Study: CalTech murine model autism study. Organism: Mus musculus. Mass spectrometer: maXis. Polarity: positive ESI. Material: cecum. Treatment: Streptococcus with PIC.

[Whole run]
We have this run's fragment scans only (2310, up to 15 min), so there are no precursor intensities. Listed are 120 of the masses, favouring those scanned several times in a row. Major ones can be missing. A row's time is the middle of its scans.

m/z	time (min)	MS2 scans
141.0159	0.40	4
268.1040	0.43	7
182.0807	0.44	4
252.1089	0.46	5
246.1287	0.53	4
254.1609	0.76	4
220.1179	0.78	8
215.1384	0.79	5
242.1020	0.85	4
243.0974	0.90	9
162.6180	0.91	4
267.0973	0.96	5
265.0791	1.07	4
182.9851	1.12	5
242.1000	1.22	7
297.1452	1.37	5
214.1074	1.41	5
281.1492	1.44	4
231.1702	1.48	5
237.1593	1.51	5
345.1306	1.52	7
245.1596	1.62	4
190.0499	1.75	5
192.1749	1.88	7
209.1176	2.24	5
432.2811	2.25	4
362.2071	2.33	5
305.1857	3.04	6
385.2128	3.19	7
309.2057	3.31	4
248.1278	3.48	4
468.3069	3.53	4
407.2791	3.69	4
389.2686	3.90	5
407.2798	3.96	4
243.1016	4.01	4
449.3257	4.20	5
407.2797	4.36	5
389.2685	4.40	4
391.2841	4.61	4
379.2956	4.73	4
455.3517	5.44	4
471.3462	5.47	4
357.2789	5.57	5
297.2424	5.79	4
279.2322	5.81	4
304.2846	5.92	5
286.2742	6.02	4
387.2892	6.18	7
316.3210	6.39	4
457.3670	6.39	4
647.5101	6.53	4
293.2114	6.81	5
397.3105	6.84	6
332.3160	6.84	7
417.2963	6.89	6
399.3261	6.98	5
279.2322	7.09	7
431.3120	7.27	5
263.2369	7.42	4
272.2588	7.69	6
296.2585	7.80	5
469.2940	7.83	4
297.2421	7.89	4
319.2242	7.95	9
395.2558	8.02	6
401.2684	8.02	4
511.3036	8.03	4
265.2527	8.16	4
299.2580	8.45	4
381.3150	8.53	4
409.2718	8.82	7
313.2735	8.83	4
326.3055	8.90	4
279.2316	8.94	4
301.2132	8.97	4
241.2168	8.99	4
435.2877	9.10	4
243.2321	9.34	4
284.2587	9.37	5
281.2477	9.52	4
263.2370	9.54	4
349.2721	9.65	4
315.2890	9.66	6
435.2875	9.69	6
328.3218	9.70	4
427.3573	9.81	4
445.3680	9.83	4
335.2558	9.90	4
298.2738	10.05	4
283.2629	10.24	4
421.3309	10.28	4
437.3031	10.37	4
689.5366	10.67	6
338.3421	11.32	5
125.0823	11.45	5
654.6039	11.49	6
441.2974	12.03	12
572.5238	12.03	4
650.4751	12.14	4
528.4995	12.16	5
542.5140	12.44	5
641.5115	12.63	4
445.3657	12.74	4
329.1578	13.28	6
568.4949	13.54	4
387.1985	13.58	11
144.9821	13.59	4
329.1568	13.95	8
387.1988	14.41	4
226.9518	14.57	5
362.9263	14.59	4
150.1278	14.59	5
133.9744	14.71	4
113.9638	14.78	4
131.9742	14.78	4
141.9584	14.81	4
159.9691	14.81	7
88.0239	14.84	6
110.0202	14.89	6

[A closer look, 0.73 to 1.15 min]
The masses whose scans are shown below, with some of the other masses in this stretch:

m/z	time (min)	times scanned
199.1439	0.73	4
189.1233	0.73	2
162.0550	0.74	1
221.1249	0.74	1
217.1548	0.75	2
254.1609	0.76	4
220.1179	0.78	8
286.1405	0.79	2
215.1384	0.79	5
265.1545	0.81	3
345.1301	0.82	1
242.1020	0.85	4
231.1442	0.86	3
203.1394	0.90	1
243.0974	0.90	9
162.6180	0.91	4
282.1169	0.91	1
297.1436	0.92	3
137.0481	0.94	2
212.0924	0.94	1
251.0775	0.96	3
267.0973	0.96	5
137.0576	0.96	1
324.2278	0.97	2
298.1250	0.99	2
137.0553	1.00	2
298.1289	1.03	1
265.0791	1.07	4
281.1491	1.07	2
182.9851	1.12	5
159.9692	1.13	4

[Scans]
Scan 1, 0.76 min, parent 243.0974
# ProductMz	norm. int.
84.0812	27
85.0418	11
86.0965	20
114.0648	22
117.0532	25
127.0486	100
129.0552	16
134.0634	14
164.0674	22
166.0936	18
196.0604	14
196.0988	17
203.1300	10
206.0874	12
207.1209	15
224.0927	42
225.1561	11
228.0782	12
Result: Tentative composition C10H15N2O5+.

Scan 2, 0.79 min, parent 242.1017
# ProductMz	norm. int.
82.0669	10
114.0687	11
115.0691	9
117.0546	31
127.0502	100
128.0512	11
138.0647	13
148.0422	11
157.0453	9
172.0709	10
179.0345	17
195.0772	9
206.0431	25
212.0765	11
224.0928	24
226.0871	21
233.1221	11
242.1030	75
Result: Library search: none. Formula: undetermined. Precursor loses H2O to 224.0928. Fragments with one fitting formula: 172.0709 C6H10N3O3+, 117.0546 C5H9O3+.

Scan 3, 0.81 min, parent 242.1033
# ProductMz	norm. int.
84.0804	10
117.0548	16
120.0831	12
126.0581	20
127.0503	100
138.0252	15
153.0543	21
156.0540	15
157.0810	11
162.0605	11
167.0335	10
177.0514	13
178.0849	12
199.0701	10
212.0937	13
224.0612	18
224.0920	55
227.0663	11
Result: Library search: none. Formula: undetermined. Precursor loses H2O to 224.0920, CH2O to 212.0937. Fragments with one fitting formula: 117.0548 C5H9O3+, 84.0804 C5H10N+.

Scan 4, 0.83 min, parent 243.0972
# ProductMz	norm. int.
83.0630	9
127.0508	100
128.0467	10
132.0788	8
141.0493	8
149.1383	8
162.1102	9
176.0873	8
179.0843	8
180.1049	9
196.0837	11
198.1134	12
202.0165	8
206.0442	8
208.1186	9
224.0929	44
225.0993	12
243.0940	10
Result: Tentative composition C10H15N2O5+. Confidence 0.59.
Assigned peaks:
- 127.0508 C5H7N2O2+

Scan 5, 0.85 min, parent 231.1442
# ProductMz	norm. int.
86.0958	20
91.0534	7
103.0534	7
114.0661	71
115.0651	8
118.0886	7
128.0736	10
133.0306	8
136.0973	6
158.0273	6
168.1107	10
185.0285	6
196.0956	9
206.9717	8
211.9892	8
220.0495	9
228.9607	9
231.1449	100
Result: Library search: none. Formula: undetermined. Fragments with one fitting formula: 136.0973 C5H14NO3+, 86.0958 C5H12N+. Often a marker: 86.0958 (leucine or isoleucine immonium); isomers are possible.

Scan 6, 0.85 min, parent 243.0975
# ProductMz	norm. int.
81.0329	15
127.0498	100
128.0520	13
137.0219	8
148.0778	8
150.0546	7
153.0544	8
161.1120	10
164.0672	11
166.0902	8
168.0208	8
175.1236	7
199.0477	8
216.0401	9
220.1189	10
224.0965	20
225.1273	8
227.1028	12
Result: Tentative composition C10H15N2O5+. Confidence 0.70.
Assigned peaks:
- 81.0329 C5H5O+
- 127.0498 C5H7N2O2+
- 150.0546 C8H8NO2+ (loss of C2H7NO3)
- 153.0544 C8H9O3+ (loss of C2H6N2O2)

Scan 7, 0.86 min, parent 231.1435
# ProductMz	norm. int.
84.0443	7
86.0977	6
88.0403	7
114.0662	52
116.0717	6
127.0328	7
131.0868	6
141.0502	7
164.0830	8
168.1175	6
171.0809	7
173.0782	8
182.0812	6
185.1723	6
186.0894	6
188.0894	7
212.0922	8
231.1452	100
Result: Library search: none. Formula: undetermined. Fragments with one fitting formula: 84.0443 C4H6NO+.

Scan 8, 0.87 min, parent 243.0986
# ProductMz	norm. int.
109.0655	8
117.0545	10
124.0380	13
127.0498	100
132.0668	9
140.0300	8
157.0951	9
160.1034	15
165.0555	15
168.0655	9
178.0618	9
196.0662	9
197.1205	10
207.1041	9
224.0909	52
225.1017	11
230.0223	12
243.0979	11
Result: Tentative composition C10H15N2O5+. Confidence 0.85.
Possible structures for C10H14N2O5 [M+H]+ (probability):
- 0.21 Thymidine, Cc1cn(C2CC(O)C(CO)O2)c(=O)[nH]c1=O
- 0.79 none of these
Assigned peaks:
- 109.0655 C7H9O+
- 117.0545 C5H9O3+
- 124.0380 C6H6NO2+
- 127.0498 C5H7N2O2+
- 132.0668 C5H10NO3+
- 165.0555 C9H9O3+ (loss of CH6N2O2)
- 168.0655 C8H10NO3+ (loss of C2H5NO2)
- 243.0979 precursor

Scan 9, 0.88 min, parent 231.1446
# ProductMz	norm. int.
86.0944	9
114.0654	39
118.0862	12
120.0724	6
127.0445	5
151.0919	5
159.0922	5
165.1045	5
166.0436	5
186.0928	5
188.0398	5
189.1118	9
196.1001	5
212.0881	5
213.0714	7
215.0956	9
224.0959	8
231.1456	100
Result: Tentative composition C9H19N4O3+. The call may need more than this one scan.

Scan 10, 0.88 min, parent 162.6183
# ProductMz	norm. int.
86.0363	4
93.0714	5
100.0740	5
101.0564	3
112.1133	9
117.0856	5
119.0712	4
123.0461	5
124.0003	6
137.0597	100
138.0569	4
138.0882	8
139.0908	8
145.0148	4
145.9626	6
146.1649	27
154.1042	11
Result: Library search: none. Formula: undetermined.

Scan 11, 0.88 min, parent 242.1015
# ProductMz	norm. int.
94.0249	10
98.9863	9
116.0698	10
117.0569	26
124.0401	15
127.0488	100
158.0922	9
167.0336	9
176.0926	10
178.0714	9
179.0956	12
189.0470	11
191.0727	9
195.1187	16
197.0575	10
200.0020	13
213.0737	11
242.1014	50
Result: Tentative composition C9H17NNaO5+. This ion alone may not settle the call.

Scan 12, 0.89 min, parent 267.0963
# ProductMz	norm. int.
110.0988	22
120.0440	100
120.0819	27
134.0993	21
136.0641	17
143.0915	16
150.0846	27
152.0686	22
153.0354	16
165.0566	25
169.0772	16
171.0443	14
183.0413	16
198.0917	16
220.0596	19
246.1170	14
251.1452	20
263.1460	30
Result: Tentative composition C12H15N2O5+. This scan alone may not settle the call.

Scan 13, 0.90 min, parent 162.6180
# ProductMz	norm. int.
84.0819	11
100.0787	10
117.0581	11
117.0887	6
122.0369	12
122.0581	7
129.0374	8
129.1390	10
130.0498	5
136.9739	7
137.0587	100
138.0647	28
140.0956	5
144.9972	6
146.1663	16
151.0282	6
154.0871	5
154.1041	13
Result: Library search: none. Formula: undetermined.

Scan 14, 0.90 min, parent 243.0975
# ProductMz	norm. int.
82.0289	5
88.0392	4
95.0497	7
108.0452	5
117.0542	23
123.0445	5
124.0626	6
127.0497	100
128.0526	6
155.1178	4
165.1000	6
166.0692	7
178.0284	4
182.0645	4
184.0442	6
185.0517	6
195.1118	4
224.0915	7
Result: Ion C10H15N2O5+, likely [M+H]+ of C10H14N2O5; structure open. Confidence 0.89.
Possible structures for C10H14N2O5 [M+H]+ (probability):
- 0.25 Thymidine, Cc1cn(C2CC(O)C(CO)O2)c(=O)[nH]c1=O
- 0.75 none of these
Assigned peaks:
- 82.0289 C4H4NO+
- 88.0392 C3H6NO2+
- 95.0497 C6H7O+
- 108.0452 C6H6NO+
- 117.0542 C5H9O3+
- 123.0445 C7H7O2+
- 127.0497 C5H7N2O2+
- 155.1178 C8H15N2O+ (loss of C2O4)

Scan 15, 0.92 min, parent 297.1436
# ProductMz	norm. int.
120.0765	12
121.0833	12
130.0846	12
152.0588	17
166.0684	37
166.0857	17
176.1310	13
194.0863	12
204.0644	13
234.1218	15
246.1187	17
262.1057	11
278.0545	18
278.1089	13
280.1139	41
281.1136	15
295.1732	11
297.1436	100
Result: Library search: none. Formula: undetermined. Precursor loses H2O + NH3 to 262.1057.

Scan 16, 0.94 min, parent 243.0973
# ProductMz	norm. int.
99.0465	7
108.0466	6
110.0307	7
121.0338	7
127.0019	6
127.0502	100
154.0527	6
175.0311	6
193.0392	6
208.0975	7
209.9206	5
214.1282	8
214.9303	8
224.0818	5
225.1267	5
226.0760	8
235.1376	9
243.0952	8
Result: Ion C10H15N2O5+, likely [M+H]+ of C10H14N2O5; structure open. Confidence 0.90.
Possible structures for C10H14N2O5 [M+H]+ (probability):
- 0.10 Thymidine, Cc1cn(C2CC(O)C(CO)O2)c(=O)[nH]c1=O
- 0.90 none of these
Assigned peaks:
- 127.0019 C5H3O4+
- 127.0502 C5H7N2O2+
- 243.0952 precursor

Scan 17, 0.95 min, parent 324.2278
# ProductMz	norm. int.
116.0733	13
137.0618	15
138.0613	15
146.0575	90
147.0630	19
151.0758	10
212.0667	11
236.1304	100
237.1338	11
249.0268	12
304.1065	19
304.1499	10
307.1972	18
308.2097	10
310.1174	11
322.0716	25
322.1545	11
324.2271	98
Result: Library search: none. Formula: undetermined.

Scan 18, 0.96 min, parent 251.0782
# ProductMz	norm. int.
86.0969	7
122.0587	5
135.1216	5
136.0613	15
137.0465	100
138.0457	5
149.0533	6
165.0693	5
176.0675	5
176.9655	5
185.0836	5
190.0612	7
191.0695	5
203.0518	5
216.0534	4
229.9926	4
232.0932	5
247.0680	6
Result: Tentative composition C10H11N4O4+. This ion alone may not settle the call. Confidence 0.72.
Assigned peaks:
- 137.0465 C5H5N4O+
- 190.0612 C9H8N3O2+ (loss of CH3NO2)

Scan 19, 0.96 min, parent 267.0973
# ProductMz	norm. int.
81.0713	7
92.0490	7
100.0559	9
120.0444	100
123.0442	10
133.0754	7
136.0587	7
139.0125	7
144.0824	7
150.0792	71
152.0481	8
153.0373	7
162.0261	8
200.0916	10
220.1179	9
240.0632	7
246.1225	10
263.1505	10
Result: Ion C12H15N2O5+, likely [M+H]+ of C12H14N2O5; structure open. Confidence 0.87. Class: Carboxylic acids and derivatives.
Possible structures for C12H14N2O5 [M+H]+ (probability):
- 0.25 Aminobenzoyl-glutamate, Nc1ccc(C(=O)NC(CCC(=O)O)C(=O)O)cc1
- 0.75 none of these
Assigned peaks:
- 81.0713 C6H9+
- 92.0490 C6H6N+
- 120.0444 C7H6NO+
- 123.0442 C7H7O2+
- 133.0754 C8H9N2+
- 200.0916 C9H14NO4+ (loss of C3HNO)

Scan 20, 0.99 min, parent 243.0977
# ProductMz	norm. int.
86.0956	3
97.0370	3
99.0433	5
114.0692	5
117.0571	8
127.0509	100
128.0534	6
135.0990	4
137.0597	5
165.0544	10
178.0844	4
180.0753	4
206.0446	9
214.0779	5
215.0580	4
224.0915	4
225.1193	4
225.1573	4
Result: Ion C10H15N2O5+, likely [M+H]+ of C10H14N2O5; structure open. Confidence 0.90.
Possible structures for C10H14N2O5 [M+H]+ (probability):
- 0.25 Thymidine, Cc1cn(C2CC(O)C(CO)O2)c(=O)[nH]c1=O
- 0.75 none of these
Assigned peaks:
- 99.0433 C5H7O2+
- 127.0509 C5H7N2O2+
- 137.0597 C8H9O2+
- 165.0544 C9H9O3+ (loss of CH6N2O2)

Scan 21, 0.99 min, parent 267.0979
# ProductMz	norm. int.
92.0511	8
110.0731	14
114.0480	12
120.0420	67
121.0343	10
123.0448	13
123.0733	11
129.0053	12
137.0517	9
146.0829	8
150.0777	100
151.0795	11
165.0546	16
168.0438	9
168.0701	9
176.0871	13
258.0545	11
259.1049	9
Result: Ion C12H15N2O5+, likely [M+H]+ of C12H14N2O5; structure open. This scan alone may not settle the call. Confidence 0.81.
Possible structures for C12H14N2O5 [M+H]+ (probability):
- 0.18 Aminobenzoyl-glutamate, Nc1ccc(C(=O)NC(CCC(=O)O)C(=O)O)cc1
- 0.82 none of these
Assigned peaks:
- 123.0448 C7H7O2+
- 165.0546 C9H9O3+
- 168.0438 C11H6NO+

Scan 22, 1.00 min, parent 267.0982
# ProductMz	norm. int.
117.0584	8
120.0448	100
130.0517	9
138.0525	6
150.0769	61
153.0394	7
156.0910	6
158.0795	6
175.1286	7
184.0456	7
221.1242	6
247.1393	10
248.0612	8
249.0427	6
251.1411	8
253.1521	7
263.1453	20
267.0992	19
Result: [M+H]+ of C12H14N2O5; a weak lead is Aminobenzoyl-glutamate, Nc1ccc(C(=O)NC(CCC(=O)O)C(=O)O)cc1 or something close to it. Confidence 0.55.
Possible structures for C12H14N2O5 [M+H]+ (probability):
- 0.34 Aminobenzoyl-glutamate, Nc1ccc(C(=O)NC(CCC(=O)O)C(=O)O)cc1
- 0.66 none of these
Assigned peaks:
- 120.0448 C7H6NO+
- 267.0992 precursor

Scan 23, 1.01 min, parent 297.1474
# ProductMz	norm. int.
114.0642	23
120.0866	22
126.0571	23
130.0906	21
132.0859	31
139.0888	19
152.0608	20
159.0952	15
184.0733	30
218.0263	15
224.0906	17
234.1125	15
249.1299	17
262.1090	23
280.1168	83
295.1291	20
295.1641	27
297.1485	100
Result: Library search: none. Formula: undetermined. Precursor loses H2O + NH3 to 262.1090.

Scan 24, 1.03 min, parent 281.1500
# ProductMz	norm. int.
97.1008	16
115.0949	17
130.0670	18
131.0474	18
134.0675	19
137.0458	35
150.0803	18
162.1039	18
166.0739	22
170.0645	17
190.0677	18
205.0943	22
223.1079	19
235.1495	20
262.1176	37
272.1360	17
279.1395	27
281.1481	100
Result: Tentative composition C14H21N2O4+. This scan alone may not settle the call. Some main peaks are unassigned, so the spectrum may be mixed.

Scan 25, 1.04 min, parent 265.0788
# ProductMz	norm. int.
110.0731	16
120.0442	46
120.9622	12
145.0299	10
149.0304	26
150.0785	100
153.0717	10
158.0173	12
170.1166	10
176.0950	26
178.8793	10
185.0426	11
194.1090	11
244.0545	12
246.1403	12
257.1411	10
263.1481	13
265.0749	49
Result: Ion C10H14N2NaO5+, likely [M+Na]+ of C10H14N2O5; structure open. This ion alone may not settle the call. Confidence 0.81.
Assigned peaks:
- 120.0442 C7H6NO+
- 185.0426 C6H10NaO5+ (loss of C4H4N2)

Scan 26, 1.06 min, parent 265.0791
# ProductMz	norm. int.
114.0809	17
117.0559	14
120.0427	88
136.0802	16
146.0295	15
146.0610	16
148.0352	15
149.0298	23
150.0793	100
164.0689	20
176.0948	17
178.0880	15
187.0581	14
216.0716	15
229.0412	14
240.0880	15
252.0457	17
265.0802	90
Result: Ion C10H14N2NaO5+, likely [M+Na]+ of C10H14N2O5; structure open. This ion alone may not settle the call. Confidence 0.80.
Assigned peaks:
- 117.0559 C5H9O3+
- 120.0427 C5H7NNaO+
- 146.0610 C9H8NO+
- 164.0689 C7H11NNaO2+
- 187.0581 C6H12NaO5+ (loss of C4H2N2)
- 265.0802 precursor

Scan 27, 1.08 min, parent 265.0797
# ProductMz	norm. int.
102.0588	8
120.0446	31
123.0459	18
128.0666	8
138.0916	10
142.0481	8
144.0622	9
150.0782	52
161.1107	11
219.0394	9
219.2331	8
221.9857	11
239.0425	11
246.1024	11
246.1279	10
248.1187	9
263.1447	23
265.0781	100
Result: Tentative composition C10H14N2NaO5+. This ion alone may not settle the call.

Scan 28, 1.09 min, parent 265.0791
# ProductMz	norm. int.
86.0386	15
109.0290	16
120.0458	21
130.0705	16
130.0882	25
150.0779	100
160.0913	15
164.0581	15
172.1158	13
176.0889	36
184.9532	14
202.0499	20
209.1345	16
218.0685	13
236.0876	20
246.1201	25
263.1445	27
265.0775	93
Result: Tentative composition C10H14N2NaO5+. This ion alone may not settle the call.

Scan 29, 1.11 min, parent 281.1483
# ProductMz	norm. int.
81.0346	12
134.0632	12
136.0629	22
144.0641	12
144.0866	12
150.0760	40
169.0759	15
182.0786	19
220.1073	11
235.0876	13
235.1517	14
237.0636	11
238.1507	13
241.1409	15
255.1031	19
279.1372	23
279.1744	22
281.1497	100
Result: Tentative composition C14H21N2O4+. This scan alone may not settle the call.

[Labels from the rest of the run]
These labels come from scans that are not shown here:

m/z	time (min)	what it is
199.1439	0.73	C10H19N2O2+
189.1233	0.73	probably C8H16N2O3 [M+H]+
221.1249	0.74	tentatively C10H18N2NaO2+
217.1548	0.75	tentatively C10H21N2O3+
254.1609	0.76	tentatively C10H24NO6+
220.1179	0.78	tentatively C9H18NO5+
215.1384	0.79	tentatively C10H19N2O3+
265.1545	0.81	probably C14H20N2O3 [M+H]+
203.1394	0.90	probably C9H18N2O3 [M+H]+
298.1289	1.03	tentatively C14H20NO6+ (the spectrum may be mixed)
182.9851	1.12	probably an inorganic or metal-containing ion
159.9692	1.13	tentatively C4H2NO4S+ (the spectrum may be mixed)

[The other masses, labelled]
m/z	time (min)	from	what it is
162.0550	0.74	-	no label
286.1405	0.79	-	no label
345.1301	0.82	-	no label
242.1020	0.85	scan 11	tentatively C9H17NNaO5+
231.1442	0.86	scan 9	tentatively C9H19N4O3+
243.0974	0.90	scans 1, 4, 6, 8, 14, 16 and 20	probably C10H14N2O5 [M+H]+
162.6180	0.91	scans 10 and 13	no label
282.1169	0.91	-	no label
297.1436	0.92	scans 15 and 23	no label
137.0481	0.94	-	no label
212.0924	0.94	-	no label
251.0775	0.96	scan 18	tentatively C10H11N4O4+
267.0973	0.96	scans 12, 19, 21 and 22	tentatively Aminobenzoyl-glutamate or an isomer, C12H14N2O5 [M+H]+
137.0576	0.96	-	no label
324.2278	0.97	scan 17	no label
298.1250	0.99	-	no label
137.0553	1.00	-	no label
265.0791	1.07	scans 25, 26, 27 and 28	probably C10H14N2O5 [M+Na]+
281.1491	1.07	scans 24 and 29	tentatively C14H21N2O4+ (the spectrum may be mixed)